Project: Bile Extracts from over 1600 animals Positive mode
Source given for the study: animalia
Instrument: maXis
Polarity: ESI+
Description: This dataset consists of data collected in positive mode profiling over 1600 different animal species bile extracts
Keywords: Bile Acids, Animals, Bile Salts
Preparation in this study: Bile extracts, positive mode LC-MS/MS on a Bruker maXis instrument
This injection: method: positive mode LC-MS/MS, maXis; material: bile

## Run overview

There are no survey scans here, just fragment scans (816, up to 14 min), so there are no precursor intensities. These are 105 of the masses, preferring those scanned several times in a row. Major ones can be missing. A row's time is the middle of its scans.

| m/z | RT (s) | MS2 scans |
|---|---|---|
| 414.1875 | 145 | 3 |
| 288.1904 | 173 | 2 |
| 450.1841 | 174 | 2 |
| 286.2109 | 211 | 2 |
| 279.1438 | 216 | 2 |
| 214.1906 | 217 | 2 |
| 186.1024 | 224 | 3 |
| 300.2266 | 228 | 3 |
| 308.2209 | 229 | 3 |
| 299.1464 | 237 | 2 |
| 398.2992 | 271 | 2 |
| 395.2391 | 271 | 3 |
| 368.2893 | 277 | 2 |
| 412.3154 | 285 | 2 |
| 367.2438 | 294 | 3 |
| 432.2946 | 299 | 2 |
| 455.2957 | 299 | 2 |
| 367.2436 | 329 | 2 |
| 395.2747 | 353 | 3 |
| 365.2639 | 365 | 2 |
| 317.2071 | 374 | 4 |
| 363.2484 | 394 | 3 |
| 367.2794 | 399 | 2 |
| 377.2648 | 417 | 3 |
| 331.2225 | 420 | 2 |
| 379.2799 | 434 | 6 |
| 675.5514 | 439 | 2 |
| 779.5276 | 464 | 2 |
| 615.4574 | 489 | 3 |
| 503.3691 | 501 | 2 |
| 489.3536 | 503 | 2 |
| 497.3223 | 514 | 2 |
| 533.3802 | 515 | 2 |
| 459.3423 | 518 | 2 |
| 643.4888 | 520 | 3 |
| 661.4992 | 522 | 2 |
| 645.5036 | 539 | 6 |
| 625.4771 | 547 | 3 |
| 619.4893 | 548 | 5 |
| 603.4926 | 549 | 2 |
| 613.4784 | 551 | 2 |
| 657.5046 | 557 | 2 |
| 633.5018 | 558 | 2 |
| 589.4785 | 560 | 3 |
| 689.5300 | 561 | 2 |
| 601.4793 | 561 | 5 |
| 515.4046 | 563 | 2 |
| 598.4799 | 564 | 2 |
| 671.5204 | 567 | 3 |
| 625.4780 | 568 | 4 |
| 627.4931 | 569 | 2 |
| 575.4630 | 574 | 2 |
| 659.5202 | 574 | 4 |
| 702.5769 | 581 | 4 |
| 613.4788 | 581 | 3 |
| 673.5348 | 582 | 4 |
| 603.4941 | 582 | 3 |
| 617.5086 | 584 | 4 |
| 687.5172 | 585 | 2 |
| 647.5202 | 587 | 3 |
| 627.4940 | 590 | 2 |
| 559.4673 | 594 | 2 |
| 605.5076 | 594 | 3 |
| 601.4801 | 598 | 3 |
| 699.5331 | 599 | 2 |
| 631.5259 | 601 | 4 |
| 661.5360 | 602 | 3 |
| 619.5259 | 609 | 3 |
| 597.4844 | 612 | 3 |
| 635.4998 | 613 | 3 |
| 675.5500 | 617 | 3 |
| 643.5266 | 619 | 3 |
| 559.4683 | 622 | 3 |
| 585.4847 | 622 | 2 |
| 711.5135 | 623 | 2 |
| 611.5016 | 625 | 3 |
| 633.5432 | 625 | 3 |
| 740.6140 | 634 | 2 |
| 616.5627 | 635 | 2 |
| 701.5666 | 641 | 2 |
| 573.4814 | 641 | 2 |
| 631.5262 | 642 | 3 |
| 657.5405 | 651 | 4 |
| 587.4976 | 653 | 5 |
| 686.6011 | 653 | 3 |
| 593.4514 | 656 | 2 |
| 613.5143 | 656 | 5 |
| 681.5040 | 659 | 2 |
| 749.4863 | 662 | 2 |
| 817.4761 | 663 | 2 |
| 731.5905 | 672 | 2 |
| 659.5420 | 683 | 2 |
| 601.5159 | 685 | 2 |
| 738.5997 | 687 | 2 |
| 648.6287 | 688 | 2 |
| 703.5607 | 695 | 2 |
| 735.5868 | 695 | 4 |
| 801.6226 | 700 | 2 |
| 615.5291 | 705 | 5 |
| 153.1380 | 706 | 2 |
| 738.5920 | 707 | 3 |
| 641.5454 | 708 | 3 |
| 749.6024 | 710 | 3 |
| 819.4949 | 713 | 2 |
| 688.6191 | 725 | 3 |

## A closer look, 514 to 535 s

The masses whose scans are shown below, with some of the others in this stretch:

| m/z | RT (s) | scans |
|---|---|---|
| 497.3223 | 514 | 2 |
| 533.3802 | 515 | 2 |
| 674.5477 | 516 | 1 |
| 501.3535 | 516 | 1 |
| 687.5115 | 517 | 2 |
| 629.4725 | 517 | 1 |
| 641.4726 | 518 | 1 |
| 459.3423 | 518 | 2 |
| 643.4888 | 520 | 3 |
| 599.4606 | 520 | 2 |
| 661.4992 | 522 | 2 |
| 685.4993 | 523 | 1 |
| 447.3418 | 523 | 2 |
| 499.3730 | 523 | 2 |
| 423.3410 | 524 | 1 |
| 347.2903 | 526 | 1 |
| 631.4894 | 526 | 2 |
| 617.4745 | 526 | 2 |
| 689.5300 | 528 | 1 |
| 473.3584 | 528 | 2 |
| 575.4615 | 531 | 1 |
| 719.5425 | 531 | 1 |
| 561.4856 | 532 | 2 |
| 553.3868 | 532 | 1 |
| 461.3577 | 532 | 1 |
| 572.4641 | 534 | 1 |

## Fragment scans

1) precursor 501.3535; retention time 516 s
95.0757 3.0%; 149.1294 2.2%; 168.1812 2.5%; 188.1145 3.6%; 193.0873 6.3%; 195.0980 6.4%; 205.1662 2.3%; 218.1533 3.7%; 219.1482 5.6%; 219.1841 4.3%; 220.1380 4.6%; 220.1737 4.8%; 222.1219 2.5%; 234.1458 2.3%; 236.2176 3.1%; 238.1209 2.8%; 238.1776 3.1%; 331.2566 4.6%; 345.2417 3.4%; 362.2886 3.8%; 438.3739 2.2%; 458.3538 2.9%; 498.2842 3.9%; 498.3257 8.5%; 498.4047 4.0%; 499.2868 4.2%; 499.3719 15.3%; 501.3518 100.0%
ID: Ion formula probably C29H50NaO5+. This ion alone may not settle the call.

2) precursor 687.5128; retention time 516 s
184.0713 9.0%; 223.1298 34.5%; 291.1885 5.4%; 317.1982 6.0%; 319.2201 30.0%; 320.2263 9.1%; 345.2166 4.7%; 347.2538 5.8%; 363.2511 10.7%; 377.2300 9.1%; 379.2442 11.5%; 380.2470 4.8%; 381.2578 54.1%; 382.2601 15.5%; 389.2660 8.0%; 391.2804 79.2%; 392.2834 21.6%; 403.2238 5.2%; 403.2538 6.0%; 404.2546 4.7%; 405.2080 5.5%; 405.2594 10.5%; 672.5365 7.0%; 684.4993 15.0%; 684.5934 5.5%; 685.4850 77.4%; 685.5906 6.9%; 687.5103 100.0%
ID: Ion formula probably C40H72NaO7+. This ion alone may not settle the call.
Peak formulas, by exact mass:
- 223.1298: C11H20NaO3+
- 317.1982: C16H29O6+
- 347.2538: C20H36NaO3+
- 381.2578: C20H38NaO5+
- 687.5103: C40H72NaO7+ precursor

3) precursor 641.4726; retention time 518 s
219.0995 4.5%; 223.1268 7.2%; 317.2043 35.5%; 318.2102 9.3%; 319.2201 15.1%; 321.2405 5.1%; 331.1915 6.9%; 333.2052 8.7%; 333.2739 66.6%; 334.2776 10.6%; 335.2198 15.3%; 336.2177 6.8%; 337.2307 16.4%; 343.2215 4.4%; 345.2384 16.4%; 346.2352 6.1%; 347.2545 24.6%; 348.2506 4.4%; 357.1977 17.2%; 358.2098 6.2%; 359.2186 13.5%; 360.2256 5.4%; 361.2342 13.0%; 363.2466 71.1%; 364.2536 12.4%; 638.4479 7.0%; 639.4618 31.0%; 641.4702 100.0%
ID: Ion formula probably C40H65O6+. A better scan would help confirm this. Much of the strong signal is not assigned to this ion.

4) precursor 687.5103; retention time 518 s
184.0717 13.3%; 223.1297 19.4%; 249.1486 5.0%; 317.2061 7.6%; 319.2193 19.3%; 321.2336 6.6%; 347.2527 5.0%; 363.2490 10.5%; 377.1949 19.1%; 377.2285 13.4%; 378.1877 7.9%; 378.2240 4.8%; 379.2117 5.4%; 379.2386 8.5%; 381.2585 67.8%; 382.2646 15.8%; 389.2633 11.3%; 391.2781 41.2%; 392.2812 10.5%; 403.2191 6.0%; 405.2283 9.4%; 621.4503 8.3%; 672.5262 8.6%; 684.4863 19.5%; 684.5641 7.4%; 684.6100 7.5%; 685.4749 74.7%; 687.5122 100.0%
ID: Ion formula probably C40H72NaO7+. This ion alone may not settle the call.

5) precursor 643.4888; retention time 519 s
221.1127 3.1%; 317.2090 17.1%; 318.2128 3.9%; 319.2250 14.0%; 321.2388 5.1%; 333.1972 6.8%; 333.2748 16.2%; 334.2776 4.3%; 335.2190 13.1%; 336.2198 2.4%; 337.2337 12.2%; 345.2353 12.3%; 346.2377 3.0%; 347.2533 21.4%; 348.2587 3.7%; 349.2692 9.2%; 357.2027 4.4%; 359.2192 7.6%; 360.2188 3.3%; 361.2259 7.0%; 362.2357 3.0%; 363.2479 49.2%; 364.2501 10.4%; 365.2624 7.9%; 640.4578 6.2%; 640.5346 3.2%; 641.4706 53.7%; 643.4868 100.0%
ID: Ion formula probably C38H68NaO6+.
Peak formulas, by exact mass:
- 221.1127: C11H18NaO3+
- 333.2748: C20H38NaO2+
- 347.2533: C20H36NaO3+
- 349.2692: C20H38NaO3+
- 357.2027: C20H30NaO4+
- 359.2192: C20H32NaO4+
- 363.2479: C20H36NaO4+
- 365.2624: C20H38NaO4+
- 643.4868: C38H68NaO6+ precursor

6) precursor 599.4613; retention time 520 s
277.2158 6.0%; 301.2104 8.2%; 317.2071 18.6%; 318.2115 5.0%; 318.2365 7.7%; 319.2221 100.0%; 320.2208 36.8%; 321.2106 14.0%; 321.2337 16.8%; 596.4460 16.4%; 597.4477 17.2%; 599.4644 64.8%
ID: Ion formula probably C36H64NaO5+. This ion alone may not settle the call.
Peak formulas, by exact mass:
- 301.2104: C18H30NaO2+
- 317.2071: C18H30NaO3+
- 319.2221: C18H32NaO3+
- 599.4644: C36H64NaO5+ precursor

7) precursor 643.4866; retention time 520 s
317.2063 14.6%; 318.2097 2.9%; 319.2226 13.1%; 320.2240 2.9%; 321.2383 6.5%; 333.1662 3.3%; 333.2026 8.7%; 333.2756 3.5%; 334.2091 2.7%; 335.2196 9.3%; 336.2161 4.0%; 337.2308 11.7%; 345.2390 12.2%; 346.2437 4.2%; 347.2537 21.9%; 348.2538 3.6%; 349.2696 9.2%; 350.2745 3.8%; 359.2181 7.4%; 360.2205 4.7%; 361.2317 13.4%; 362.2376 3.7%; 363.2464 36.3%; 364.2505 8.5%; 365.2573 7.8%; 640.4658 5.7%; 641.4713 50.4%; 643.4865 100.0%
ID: Ion formula probably C38H68NaO6+.
Peak formulas, by exact mass:
- 317.2063: C18H30NaO3+
- 319.2226: C18H32NaO3+
- 321.2383: C18H34NaO3+
- 347.2537: C20H36NaO3+
- 349.2696: C20H38NaO3+
- 359.2181: C20H32NaO4+
- 361.2317: C20H34NaO4+
- 363.2464: C20H36NaO4+
- 643.4865: C38H68NaO6+ precursor

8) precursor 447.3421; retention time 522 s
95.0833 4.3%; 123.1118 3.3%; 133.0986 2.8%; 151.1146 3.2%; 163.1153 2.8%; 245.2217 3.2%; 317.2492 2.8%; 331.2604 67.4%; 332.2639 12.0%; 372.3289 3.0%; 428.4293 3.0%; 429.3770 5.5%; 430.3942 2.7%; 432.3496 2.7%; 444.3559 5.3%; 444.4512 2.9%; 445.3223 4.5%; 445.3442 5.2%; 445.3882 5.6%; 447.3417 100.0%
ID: Ion formula probably C28H47O4+. A better scan would help confirm this.
Chance of each structure for C28H46O4 [M+H]+:
- 0.13 Didecyl phthalate, CCCCCCCCCCOC(=O)c1ccccc1C(=O)OCCCCCCCCCC
- 0.04 bis(2-propylheptyl) benzene-1,2-dicarboxylate, CCCCCC(CCC)COC(=O)c1ccccc1C(=O)OCC(CCC)CCCCC
- 0.83 none of these
Peak formulas, by exact mass:
- 317.2492: C21H33O2+ (loss of C7H14O2)
- 331.2604: C22H35O2+ (loss of C6H12O2)
- 447.3417: C28H47O4+ precursor

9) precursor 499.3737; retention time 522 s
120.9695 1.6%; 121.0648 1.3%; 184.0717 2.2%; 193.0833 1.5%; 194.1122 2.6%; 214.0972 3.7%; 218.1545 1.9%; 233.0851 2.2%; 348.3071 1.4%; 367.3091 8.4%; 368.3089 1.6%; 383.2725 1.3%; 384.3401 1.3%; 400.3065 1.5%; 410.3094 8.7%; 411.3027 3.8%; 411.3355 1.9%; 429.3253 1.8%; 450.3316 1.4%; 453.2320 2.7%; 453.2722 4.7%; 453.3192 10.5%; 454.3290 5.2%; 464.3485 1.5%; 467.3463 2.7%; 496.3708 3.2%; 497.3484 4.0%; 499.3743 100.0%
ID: Ion formula probably C30H52NaO4+. This ion alone may not settle the call.

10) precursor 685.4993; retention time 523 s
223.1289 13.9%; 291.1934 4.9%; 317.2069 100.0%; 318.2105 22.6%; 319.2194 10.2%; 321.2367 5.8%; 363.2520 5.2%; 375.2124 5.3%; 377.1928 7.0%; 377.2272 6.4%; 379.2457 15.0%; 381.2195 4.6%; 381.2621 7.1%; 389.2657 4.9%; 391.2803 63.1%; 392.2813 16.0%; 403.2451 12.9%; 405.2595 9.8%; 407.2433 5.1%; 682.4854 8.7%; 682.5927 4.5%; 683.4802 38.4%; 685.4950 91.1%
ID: Tentative formulas, best first: C37H69N2O9+ 0.09.

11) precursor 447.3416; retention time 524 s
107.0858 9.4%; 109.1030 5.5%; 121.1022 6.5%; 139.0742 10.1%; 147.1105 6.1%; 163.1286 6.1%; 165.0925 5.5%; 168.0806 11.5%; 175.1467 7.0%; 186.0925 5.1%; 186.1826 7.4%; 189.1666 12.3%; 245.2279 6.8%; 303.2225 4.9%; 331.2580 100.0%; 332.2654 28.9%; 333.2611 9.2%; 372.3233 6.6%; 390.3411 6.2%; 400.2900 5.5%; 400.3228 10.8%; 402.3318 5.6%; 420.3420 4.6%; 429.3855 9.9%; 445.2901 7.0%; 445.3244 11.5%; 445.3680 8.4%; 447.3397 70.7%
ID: Tentative formulas, best first: C23H47N2O6+ 0.19. By mass alone: 121.1022 C9H13+, 107.0858 C8H11+.

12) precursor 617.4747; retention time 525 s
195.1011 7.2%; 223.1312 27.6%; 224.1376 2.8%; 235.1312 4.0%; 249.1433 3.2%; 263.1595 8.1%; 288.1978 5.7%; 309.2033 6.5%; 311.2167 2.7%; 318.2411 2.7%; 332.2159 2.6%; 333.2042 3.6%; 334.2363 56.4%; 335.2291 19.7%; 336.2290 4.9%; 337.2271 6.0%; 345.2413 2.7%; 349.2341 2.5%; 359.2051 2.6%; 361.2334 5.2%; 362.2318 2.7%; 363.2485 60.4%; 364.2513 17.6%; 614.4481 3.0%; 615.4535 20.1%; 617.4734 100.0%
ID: Ion C36H66NaO6+, likely [M+Na]+ of C36H66O6; structure open. A better scan would help confirm this.
Peak formulas, by exact mass:
- 195.1011: C11H15O3+
- 249.1433: C13H22NaO3+
- 263.1595: C14H24NaO3+
- 311.2167: C16H32NaO4+
- 345.2413: C20H34NaO3+
- 361.2334: C20H34NaO4+
- 363.2485: C20H36NaO4+
- 617.4734: C36H66NaO6+ precursor

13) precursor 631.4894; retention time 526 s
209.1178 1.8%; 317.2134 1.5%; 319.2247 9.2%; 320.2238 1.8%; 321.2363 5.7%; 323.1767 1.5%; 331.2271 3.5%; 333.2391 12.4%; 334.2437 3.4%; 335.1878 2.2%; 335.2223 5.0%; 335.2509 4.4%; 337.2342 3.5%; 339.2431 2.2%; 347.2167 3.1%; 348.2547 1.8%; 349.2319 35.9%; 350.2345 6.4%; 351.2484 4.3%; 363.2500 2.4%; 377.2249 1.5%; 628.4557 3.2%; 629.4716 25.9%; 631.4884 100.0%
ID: Ion formula probably C37H68NaO6+. A better scan would help confirm this.
Peak formulas, by exact mass:
- 209.1178: C12H17O3+
- 317.2134: C20H29O3+
- 321.2363: C18H34NaO3+
- 331.2271: C21H31O3+
- 335.2223: C20H31O4+
- 347.2167: C19H32NaO4+
- 349.2319: C19H34NaO4+
- 351.2484: C19H36NaO4+
- 631.4884: C37H68NaO6+ precursor

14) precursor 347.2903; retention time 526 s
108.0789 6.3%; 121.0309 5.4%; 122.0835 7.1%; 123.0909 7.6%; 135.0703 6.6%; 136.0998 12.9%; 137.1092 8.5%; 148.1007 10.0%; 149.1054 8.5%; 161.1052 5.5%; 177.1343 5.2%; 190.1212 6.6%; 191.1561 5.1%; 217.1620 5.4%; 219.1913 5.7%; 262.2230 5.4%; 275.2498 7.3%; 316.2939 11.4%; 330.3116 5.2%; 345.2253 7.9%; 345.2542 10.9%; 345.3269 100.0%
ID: The ion is C21H40NaO2+. This ion alone may not settle the call. Much of the strong signal is not assigned to this ion.

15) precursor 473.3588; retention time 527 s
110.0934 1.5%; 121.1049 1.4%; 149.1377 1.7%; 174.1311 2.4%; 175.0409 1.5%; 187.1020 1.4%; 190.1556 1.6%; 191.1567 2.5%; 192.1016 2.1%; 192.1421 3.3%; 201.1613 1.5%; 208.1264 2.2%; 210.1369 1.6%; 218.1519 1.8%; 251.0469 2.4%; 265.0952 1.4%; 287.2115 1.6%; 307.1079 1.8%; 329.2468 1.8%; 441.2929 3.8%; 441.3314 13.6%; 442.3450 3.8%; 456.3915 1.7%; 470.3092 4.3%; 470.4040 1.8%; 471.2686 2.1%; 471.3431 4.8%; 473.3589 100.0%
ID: Precursor loses CH4O to 441.3314.

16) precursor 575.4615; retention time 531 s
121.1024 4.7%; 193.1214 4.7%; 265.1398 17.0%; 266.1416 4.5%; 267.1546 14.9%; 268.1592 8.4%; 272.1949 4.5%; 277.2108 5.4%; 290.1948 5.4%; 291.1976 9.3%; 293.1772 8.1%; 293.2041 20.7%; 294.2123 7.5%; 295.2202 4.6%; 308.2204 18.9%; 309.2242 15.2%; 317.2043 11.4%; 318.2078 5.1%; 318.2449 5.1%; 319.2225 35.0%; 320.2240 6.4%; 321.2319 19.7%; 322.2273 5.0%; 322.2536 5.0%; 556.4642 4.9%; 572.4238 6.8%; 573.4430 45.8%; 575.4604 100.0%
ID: By mass alone: 121.1024 C9H13+.

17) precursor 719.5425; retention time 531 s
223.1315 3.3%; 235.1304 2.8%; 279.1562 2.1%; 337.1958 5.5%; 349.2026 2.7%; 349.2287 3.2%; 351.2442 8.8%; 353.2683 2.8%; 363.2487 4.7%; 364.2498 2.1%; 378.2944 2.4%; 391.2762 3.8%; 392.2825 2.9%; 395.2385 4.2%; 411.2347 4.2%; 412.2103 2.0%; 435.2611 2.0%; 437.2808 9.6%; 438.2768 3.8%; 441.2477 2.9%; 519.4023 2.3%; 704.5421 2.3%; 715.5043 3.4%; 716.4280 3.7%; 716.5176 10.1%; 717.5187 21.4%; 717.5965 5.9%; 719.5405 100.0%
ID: Ion formula probably C39H77NO8P+. The selected precursor is its M+1 isotope peak.

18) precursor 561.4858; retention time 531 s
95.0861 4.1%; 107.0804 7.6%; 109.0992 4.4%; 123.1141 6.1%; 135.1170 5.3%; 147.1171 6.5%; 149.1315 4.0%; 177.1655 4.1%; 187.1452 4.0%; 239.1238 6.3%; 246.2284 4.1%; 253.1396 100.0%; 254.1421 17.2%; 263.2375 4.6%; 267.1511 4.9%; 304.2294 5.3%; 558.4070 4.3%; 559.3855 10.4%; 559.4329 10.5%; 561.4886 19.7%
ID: The ion is C34H66NaO4+. This ion alone may not settle the call.
Peak formulas, by exact mass:
- 95.0861: C7H11+
- 135.1170: C10H15+
- 147.1171: C11H15+
- 149.1315: C11H17+
- 239.1238: C11H20NaO4+
- 253.1396: C12H22NaO4+
- 263.2375: C18H31O+
- 561.4886: C34H66NaO4+ precursor

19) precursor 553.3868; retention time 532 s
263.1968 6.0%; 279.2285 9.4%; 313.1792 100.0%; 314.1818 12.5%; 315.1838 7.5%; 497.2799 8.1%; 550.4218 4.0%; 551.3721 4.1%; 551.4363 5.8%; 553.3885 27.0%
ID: Ion formula probably C30H58NaO5S+.
Chance of each structure for C30H58O5S [M+Na]+:
- 0.37 Didodecyl 3,3'-sulphinylbispropionate, CCCCCCCCCCCCOC(=O)CC[S+]([O-])CCC(=O)OCCCCCCCCCCCC
- 0.63 none of these
Peak formulas, by exact mass:
- 263.1968: C15H28NaO2+
- 279.2285: C16H32NaO2+
- 313.1792: C15H30NaO3S+
- 553.3885: C30H58NaO5S+ precursor

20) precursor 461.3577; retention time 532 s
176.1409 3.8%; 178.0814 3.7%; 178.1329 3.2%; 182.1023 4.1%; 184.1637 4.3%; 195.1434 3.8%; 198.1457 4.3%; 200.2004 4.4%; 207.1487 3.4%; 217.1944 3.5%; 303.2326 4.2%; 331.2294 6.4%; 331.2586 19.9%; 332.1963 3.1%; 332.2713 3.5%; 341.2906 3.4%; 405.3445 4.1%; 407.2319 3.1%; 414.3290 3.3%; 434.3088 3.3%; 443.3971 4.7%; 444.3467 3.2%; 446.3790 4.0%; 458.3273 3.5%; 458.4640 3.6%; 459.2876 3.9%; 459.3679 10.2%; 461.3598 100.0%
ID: Not annotated.

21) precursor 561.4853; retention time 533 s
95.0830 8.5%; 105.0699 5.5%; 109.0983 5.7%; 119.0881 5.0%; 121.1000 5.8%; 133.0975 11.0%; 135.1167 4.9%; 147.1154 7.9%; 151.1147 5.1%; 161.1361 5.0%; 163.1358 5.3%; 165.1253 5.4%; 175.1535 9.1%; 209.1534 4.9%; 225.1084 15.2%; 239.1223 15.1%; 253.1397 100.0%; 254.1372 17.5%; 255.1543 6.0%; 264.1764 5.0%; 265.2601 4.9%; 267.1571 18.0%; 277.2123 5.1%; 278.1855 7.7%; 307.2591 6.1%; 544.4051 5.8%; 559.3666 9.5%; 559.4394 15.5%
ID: The ion is C34H66NaO4+. This ion alone may not settle the call.
Peak formulas, by exact mass:
- 105.0699: C8H9+
- 135.1167: C10H15+
- 165.1253: C9H18NaO+
- 209.1534: C13H21O2+
- 225.1084: C10H18NaO4+
- 253.1397: C12H22NaO4+
- 255.1543: C12H24NaO4+
- 277.2123: C16H30NaO2+
- 307.2591: C18H36NaO2+

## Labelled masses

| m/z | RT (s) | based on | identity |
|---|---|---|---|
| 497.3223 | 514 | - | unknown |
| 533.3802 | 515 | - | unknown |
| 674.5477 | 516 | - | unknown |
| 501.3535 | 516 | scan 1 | tentatively C29H50NaO5+ |
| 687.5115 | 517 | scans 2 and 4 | tentatively C40H72NaO7+ |
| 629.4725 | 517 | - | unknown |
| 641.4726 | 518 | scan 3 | tentatively C40H65O6+ (the spectrum may be mixed) |
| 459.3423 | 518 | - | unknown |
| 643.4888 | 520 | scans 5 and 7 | tentatively C38H68NaO6+ |
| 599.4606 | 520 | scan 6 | tentatively C36H64NaO5+ |
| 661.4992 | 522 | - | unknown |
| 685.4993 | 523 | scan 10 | unknown |
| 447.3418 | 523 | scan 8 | tentatively C28H47O4+ |
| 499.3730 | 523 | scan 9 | tentatively C30H52NaO4+ |
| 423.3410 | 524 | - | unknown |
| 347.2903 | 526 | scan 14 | probably C21H40NaO2+ (the spectrum may be mixed) |
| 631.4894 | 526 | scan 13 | tentatively C37H68NaO6+ |
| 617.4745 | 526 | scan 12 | probably C36H66O6 [M+Na]+ |
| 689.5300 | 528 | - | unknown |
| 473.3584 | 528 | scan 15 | unknown |
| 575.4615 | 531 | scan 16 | unknown |
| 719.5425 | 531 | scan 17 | perhaps an isotope peak of C39H77NO8P+ |
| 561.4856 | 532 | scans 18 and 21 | probably C34H66NaO4+ |
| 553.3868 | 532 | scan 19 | tentatively C30H58NaO5S+ |
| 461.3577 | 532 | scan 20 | unknown |
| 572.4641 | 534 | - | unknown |